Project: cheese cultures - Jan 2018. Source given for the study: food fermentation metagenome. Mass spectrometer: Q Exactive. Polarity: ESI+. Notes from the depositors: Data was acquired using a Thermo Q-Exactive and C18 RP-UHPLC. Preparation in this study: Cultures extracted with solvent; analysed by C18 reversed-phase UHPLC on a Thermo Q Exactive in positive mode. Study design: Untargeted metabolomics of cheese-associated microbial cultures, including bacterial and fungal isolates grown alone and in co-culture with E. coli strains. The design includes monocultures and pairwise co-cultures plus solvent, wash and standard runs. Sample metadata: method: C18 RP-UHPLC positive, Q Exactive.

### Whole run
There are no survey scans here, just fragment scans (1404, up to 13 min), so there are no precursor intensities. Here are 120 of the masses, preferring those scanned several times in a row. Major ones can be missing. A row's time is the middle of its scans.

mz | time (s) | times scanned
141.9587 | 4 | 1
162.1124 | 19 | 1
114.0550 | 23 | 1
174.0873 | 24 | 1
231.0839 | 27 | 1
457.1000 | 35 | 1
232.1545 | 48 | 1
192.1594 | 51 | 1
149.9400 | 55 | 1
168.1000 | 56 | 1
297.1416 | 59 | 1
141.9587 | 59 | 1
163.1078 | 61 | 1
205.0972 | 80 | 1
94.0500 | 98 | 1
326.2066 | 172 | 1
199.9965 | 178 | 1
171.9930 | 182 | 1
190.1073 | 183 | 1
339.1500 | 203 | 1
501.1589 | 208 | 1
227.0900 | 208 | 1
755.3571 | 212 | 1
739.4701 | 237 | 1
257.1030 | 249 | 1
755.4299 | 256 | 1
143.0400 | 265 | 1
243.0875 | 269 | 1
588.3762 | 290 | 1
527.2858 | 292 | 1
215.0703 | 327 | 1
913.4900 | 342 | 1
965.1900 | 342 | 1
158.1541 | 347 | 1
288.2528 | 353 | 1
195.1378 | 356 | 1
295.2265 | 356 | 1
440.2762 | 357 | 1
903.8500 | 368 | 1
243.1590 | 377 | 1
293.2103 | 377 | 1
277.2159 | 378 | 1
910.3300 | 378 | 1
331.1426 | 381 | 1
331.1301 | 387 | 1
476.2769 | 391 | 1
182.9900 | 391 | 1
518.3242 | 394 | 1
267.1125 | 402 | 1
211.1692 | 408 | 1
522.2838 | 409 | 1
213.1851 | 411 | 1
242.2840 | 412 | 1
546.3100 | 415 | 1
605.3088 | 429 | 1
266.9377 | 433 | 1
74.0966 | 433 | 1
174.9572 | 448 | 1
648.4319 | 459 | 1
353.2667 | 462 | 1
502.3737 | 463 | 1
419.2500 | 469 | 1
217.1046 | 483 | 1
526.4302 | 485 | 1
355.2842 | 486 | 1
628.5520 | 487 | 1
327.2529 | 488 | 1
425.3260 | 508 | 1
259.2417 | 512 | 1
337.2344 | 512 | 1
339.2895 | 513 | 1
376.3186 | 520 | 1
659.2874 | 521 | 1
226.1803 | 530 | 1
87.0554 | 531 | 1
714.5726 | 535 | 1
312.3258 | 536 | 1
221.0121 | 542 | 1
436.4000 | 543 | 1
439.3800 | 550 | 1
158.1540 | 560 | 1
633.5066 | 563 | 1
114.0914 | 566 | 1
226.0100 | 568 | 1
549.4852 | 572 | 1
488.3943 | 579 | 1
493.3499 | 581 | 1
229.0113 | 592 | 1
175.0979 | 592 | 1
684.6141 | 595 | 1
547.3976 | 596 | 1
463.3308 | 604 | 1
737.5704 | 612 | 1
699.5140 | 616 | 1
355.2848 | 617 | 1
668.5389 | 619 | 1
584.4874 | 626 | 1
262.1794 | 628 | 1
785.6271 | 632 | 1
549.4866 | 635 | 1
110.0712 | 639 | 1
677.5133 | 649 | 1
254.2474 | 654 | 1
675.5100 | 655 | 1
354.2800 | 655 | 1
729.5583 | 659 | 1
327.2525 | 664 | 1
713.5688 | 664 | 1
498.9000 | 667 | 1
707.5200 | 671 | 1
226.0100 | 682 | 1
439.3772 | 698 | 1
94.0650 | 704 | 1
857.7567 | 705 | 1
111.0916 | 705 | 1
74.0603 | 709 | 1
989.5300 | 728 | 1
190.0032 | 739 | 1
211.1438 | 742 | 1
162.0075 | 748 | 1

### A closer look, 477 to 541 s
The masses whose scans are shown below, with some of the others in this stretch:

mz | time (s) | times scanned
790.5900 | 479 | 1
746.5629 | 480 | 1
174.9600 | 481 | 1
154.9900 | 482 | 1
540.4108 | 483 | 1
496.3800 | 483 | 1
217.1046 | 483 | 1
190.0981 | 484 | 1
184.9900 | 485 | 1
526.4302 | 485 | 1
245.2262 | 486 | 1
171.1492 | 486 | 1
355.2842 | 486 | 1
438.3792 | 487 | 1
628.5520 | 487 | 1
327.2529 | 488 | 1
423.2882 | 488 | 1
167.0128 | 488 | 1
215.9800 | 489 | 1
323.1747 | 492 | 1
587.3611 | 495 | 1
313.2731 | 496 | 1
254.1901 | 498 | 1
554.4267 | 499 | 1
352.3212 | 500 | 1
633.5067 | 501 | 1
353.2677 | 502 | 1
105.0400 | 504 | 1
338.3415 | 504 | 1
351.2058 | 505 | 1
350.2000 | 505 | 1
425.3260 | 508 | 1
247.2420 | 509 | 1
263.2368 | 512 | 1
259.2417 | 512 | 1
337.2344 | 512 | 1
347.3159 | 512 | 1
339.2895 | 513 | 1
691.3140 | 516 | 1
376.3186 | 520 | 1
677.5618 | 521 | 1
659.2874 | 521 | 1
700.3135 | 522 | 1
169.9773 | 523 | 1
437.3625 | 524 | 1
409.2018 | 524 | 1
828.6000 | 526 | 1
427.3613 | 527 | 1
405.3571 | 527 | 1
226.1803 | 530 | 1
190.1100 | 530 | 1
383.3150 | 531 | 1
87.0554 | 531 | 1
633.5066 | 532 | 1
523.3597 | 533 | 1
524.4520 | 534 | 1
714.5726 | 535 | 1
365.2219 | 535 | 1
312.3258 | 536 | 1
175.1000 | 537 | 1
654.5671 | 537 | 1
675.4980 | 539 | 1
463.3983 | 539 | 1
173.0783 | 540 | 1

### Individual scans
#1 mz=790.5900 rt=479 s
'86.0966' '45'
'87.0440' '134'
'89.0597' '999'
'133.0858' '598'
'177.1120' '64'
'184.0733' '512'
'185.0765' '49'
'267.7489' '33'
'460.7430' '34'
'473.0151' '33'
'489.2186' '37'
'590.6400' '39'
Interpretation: Fragments with one fitting formula: 133.0858 C6H13O3+, 89.0597 C4H9O2+, 87.0440 C4H7O2+. No confident formula. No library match.

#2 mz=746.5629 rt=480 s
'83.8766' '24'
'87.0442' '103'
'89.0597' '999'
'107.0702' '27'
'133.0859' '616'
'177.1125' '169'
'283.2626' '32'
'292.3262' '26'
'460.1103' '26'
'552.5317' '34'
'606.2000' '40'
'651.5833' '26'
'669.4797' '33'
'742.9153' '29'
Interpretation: Ion C37H80NO13+, likely [M+NH4]+ of C37H76O13; structure open. Estimated probability 0.88.
Fragment ions: 177.1125 C8H17O4+; 133.0859 C6H13O3+; 89.0597 C4H9O2+; 87.0442 C4H7O2+
Possible structures for C37H76O13 [M+NH4]+ (probability): 0.46 CCCCCCCCCCCCCOCCOCCOCCOCCOCCOCCOCCOCCOCCOCCOCCOCCO; 0.04 CC(C)CCCCCCCCCCOCCOCCOCCOCCOCCOCCOCCOCCOCCOCCOCCOCCO; 0.50 other

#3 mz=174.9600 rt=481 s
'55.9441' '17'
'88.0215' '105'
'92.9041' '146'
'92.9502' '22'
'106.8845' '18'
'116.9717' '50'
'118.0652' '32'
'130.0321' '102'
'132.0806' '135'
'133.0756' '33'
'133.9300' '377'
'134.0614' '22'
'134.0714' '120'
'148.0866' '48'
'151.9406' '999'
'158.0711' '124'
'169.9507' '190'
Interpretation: No confident formula. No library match.

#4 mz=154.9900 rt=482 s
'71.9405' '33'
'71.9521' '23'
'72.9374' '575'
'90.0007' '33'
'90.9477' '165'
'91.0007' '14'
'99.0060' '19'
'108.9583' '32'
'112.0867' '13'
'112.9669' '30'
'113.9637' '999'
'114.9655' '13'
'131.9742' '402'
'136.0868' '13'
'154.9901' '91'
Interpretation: Reads as inorganic or metal-containing ion. Estimated probability 0.80.

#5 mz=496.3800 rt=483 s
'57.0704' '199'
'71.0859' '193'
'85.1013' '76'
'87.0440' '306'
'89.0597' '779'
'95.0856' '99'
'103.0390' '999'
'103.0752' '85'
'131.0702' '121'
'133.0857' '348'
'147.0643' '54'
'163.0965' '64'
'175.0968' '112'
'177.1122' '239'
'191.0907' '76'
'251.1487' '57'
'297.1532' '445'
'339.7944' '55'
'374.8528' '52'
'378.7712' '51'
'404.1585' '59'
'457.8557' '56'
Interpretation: Fragments with one fitting formula: 163.0965 C7H15O4+, 133.0857 C6H13O3+, 131.0702 C6H11O3+, 103.0752 C5H11O2+, 103.0390 C4H7O3+, 95.0856 C7H11+, 89.0597 C4H9O2+, 87.0440 C4H7O2+, 85.1013 C6H13+, 71.0859 C5H11+, 57.0704 C4H9+. No confident formula. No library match.

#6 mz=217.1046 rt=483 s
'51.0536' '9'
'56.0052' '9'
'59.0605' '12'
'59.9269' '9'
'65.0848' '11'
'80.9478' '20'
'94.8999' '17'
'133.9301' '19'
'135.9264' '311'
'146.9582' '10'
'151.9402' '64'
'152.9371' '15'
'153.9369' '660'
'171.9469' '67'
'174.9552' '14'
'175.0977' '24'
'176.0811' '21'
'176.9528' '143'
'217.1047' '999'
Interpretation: Reads as inorganic or metal-containing ion. Estimated probability 0.80.

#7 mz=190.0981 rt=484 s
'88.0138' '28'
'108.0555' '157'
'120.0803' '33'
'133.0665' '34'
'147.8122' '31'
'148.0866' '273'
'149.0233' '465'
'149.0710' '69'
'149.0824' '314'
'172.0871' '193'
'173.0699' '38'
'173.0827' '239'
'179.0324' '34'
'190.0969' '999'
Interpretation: Ion C10H12N3O+, likely [M+H]+ of C10H11N3O; structure open.

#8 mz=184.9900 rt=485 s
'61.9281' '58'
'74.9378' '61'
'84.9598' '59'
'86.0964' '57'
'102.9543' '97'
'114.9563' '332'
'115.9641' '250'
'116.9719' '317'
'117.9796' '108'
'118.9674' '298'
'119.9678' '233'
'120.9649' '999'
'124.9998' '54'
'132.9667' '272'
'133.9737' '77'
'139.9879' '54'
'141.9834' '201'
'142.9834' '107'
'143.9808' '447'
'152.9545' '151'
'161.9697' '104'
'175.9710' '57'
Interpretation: Reads as inorganic or metal-containing ion. Estimated probability 0.80.

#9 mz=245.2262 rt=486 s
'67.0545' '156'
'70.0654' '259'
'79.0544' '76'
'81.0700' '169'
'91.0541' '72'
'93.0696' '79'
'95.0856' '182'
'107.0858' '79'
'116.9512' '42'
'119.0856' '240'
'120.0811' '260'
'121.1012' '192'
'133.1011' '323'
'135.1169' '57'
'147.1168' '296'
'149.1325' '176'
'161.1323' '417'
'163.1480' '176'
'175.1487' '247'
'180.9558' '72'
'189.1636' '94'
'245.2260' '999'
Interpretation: Neutral losses: C4H8 to 189.1636. Fragments with one fitting formula: 163.1480 C12H19+, 161.1323 C12H17+, 149.1325 C11H17+, 147.1168 C11H15+, 135.1169 C10H15+, 133.1011 C10H13+, 121.1012 C9H13+, 119.0856 C9H11+, 107.0858 C8H11+, 95.0856 C7H11+, 93.0696 C7H9+, 91.0541 C7H7+, 81.0700 C6H9+, 79.0544 C6H7+, 67.0545 C5H7+. No confident formula. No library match.

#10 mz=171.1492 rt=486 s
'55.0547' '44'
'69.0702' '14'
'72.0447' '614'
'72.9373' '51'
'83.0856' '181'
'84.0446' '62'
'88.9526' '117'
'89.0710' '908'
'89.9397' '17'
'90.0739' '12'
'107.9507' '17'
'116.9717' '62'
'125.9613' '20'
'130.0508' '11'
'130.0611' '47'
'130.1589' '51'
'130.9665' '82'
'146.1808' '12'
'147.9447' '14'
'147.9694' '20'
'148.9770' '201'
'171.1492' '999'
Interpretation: [M+H]+ of C9H18N2O; best candidate, uncertain: 3-Cyclohexyl-1,1-dimethylurea, CN(C)C(=O)NC1CCCCC1. Estimated probability 0.58.
Fragment ions: 171.1492 C9H19N2O+ precursor; 89.0710 C3H9N2O+ (C6H10 lost); 84.0446 C4H6NO+ (C5H13N lost); 83.0856 C6H11+ (C3H8N2O lost); 72.0447 C3H6NO+ (C6H13N lost); 55.0547 C4H7+
Possible structures for C9H18N2O [M+H]+ (probability): 0.58 3-Cyclohexyl-1,1-dimethylurea, CN(C)C(=O)NC1CCCCC1; 0.42 other

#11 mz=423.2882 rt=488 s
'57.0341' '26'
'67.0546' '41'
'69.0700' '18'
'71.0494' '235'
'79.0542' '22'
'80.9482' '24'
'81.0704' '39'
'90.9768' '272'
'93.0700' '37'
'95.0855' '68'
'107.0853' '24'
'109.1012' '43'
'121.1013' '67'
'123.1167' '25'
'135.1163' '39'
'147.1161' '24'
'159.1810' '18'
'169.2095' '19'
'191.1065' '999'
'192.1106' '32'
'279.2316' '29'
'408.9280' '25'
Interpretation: Fragments with one fitting formula: 121.1013 C9H13+, 95.0855 C7H11+, 71.0494 C4H7O+. Formula candidates: C28H39O3+ 0.30. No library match.

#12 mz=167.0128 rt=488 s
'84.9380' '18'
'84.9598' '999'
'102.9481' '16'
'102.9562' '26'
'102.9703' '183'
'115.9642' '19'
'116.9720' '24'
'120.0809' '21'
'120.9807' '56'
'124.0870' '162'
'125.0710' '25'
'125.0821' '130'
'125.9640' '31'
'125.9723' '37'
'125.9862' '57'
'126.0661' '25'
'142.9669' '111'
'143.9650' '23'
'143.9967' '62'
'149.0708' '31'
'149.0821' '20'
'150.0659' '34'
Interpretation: Reads as inorganic or metal-containing ion. Estimated probability 0.80.

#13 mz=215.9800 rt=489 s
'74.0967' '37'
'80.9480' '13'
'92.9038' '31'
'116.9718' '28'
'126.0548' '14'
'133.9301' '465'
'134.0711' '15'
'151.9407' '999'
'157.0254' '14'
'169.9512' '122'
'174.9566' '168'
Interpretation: Reads as inorganic or metal-containing ion. Estimated probability 0.80.

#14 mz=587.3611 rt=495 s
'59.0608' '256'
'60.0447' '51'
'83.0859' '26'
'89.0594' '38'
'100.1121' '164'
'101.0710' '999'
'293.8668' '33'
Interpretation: Fragments with one fitting formula: 101.0710 C4H9N2O+, 100.1121 C6H14N+, 60.0447 C2H6NO+, 59.0608 C2H7N2+. No confident formula. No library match.

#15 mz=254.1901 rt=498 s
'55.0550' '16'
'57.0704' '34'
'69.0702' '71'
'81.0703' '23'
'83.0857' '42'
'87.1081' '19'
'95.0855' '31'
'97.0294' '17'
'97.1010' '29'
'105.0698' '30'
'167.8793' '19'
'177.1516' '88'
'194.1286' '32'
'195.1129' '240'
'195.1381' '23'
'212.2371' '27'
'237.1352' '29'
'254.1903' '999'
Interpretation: Best ion formula, uncertain: C18H24N+. This ion alone may not settle the call.

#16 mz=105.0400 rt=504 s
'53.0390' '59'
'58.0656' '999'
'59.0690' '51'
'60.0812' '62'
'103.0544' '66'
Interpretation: No confident formula. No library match.

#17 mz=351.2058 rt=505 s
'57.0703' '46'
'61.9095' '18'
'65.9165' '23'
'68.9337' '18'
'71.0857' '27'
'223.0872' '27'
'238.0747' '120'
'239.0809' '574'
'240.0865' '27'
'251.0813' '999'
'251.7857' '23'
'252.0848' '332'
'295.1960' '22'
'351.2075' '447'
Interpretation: [M+H]+ of C22H26N2O2; probably 1,4-Bis(butylamino)anthracene-9,10-dione, CCCCNc1ccc(NCCCC)c2c1C(=O)c1ccccc1C2=O or a near isomer. Estimated probability 0.79. Likely class: Anthracenes.
Fragment ions: 351.2075 C22H27N2O2+ precursor; 251.0813 C15H11N2O2+; 239.0809 C14H11N2O2+; 238.0747 C14H10N2O2+•; 57.0703 C4H9+
Possible structures for C22H26N2O2 [M+H]+ (probability): 0.17 1,4-Bis(butylamino)anthracene-9,10-dione, CCCCNc1ccc(NCCCC)c2c1C(=O)c1ccccc1C2=O; 0.16 1-amino-4-(octylamino)anthracene-9,10-dione, CCCCCCCCNc1ccc(N)c2c1C(=O)c1ccccc1C2=O; 0.67 other

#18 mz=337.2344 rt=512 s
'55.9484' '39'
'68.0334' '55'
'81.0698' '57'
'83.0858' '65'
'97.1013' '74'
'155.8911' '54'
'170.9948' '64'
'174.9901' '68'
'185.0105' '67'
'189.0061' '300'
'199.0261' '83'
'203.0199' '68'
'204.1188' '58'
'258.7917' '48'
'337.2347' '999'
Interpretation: Fragments with one fitting formula: 97.1013 C7H13+, 83.0858 C6H11+, 81.0698 C6H9+. No confident formula. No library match.

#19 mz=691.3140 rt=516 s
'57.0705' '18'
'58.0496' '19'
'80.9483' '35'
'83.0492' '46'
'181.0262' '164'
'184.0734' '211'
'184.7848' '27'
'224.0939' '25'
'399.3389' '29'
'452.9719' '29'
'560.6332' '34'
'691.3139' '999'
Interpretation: Fragments with one fitting formula: 83.0492 C5H7O+, 57.0705 C4H9+. No confident formula. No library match.

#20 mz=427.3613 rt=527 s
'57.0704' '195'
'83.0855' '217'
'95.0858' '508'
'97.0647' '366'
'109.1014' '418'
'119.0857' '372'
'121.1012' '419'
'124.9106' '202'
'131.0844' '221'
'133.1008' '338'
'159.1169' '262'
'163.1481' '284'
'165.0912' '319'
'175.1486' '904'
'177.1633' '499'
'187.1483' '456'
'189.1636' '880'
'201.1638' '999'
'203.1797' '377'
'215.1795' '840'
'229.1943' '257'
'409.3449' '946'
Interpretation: Fragments with one fitting formula: 163.1481 C12H19+, 159.1169 C12H15+, 133.1008 C10H13+, 121.1012 C9H13+, 119.0857 C9H11+, 109.1014 C8H13+, 97.0647 C6H9O+, 95.0858 C7H11+, 83.0855 C6H11+, 57.0704 C4H9+. No confident formula. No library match.

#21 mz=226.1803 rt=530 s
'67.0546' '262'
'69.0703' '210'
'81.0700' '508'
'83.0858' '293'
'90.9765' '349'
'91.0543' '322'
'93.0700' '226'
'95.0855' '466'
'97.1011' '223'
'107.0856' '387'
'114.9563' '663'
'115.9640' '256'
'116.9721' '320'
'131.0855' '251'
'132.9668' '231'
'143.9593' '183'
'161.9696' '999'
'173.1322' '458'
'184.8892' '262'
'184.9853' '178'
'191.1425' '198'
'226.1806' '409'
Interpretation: Composition C13H24NO2+; not identified further. This scan alone may not settle the call. Estimated probability 0.98.
Fragment ions: 226.1806 C13H24NO2+ precursor; 191.1425 C13H19O+ (H2O + NH3 lost); 173.1322 C13H17+ (2 H2O + NH3 lost); 131.0855 C10H11+; 107.0856 C8H11+; 97.1011 C7H13+; 95.0855 C7H11+; 93.0700 C7H9+; 91.0543 C7H7+; 83.0858 C6H11+; 81.0700 C6H9+; 69.0703 C5H9+; 67.0546 C5H7+

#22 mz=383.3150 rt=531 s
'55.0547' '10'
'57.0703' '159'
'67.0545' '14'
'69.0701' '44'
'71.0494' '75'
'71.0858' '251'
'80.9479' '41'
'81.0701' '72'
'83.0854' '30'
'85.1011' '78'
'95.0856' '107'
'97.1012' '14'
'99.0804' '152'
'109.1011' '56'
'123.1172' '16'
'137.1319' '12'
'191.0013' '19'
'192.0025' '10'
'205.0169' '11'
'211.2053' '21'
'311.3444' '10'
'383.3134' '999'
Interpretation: Ion C23H43O4+, likely [M+H-H2O]+ of C23H44O5; structure open. Estimated probability 0.80. Likely class: Glycerolipids.
Fragment ions: 383.3134 C23H43O4+ precursor; 211.2053 C14H27O+; 137.1319 C10H17+; 123.1172 C9H15+; 109.1011 C8H13+; 99.0804 C6H11O+; 97.1012 C7H13+; 95.0856 C7H11+; 85.1011 C6H13+; 83.0854 C6H11+; 81.0701 C6H9+; 71.0858 C5H11+; 71.0494 C4H7O+; 69.0701 C5H9+; 67.0545 C5H7+; 57.0703 C4H9+; 55.0547 C4H7+

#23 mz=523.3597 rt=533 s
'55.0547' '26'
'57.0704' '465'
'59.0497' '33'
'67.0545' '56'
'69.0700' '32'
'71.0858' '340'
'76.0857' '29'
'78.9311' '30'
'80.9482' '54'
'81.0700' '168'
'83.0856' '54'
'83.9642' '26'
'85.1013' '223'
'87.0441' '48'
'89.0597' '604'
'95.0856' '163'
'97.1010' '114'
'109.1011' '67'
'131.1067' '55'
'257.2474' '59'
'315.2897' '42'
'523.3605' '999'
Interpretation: Fragments with one fitting formula: 131.1067 C7H15O2+, 109.1011 C8H13+, 97.1010 C7H13+, 95.0856 C7H11+, 89.0597 C4H9O2+, 87.0441 C4H7O2+, 85.1013 C6H13+, 83.0856 C6H11+, 81.0700 C6H9+, 71.0858 C5H11+, 69.0700 C5H9+, 67.0545 C5H7+, 59.0497 C3H7O+, 57.0704 C4H9+. Formula candidates: C25H51N2O9+ 0.19; C34H51O2S+ 0.12. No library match.

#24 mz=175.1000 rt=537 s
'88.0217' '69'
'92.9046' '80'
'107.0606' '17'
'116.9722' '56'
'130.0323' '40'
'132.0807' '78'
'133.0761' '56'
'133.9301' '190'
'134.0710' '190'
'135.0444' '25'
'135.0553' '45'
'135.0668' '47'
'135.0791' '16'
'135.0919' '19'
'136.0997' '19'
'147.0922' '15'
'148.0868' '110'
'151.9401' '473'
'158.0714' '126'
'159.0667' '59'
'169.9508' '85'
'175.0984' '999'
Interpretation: Fragments with one fitting formula: 159.0667 C8H7N4+, 135.0668 C6H7N4+, 132.0807 C9H10N+. No confident formula. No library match.

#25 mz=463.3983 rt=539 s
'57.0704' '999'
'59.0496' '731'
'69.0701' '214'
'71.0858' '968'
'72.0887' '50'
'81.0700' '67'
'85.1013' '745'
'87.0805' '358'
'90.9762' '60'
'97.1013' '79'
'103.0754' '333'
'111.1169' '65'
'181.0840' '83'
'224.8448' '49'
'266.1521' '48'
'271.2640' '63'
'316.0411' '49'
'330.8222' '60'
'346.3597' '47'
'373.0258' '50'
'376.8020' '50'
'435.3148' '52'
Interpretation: Best ion formula, uncertain: C26H55O6+. Estimated probability 0.56.
Fragment ions: 271.2640 C17H35O2+; 111.1169 C8H15+; 103.0754 C5H11O2+; 97.1013 C7H13+; 87.0805 C5H11O+; 85.1013 C6H13+; 81.0700 C6H9+; 71.0858 C5H11+; 69.0701 C5H9+; 59.0496 C3H7O+; 57.0704 C4H9+
Possible structures for C26H54O6 [M+H]+ (probability): 0.40 CCCCCCCCCCCCCOCC(C)OCC(C)OCC(C)OCCOCCO; 0.60 other

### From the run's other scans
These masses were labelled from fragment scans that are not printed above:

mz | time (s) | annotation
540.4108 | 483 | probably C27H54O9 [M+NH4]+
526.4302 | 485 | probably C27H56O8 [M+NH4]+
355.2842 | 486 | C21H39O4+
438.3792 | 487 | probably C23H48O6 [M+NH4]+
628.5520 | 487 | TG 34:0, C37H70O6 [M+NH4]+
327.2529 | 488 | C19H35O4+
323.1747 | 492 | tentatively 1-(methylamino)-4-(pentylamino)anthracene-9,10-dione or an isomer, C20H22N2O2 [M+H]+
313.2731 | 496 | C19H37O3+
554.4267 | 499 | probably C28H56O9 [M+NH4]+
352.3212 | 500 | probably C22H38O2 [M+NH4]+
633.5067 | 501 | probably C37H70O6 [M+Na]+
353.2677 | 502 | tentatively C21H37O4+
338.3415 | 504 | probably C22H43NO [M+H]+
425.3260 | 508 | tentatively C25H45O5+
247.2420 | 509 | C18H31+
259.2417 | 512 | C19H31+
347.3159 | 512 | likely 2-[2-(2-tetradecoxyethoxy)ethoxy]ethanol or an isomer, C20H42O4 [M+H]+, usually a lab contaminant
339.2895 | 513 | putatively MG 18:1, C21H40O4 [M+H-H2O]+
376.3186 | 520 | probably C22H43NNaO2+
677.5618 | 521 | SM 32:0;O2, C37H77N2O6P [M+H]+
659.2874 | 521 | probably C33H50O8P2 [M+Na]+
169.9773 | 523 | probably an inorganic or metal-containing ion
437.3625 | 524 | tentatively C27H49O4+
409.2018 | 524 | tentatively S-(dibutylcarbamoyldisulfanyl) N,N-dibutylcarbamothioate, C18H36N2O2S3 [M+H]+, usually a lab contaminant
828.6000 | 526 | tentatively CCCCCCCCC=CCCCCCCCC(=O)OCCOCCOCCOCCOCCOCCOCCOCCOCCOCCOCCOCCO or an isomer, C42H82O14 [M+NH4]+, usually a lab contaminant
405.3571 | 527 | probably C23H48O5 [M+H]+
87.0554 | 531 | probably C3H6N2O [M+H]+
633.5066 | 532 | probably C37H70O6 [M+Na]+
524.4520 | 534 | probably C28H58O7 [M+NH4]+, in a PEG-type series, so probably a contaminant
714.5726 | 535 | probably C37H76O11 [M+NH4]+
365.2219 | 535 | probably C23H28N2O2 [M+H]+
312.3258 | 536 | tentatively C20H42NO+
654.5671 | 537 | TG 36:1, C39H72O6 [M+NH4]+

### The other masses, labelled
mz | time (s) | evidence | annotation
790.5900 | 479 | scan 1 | not assigned
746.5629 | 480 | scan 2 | probably C37H76O13 [M+NH4]+
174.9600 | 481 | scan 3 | not assigned
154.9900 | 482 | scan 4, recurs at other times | probably an inorganic or metal-containing ion (perhaps background, or a peak's tail)
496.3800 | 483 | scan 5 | not assigned
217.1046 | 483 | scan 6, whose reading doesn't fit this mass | not assigned
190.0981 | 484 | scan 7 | probably C10H11N3O [M+H]+
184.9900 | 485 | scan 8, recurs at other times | probably an inorganic or metal-containing ion (perhaps background, or a peak's tail)
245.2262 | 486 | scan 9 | not assigned
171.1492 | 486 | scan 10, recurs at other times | tentatively 3-Cyclohexyl-1,1-dimethylurea, C9H18N2O [M+H]+ (perhaps background, or a peak's tail)
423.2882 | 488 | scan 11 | not assigned
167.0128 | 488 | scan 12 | probably an inorganic or metal-containing ion
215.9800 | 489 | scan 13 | probably an inorganic or metal-containing ion
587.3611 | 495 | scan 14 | not assigned
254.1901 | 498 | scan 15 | tentatively C18H24N+
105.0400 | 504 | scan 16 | not assigned
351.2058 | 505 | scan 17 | likely 1,4-Bis(butylamino)anthracene-9,10-dione or an isomer, C22H26N2O2 [M+H]+, usually a lab contaminant
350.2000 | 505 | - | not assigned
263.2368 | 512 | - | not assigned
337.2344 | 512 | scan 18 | not assigned
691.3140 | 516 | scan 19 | not assigned
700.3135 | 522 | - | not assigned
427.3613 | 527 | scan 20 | not assigned
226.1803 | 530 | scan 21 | probably C13H24NO2+
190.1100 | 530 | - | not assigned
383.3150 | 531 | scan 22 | probably C23H44O5 [M+H-H2O]+
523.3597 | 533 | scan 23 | not assigned
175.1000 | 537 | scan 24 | not assigned
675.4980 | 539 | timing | probably [M+K]+ of the molecule that gives 654.5671 (TG 36:1)
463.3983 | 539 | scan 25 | tentatively C26H55O6+
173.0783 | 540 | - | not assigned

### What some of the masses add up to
- At 537 s, 2 masses probably come from one molecule, TG 36:1 (C39H72O6): 654.5671 [M+NH4]+ and 675.4980 [M+K]+.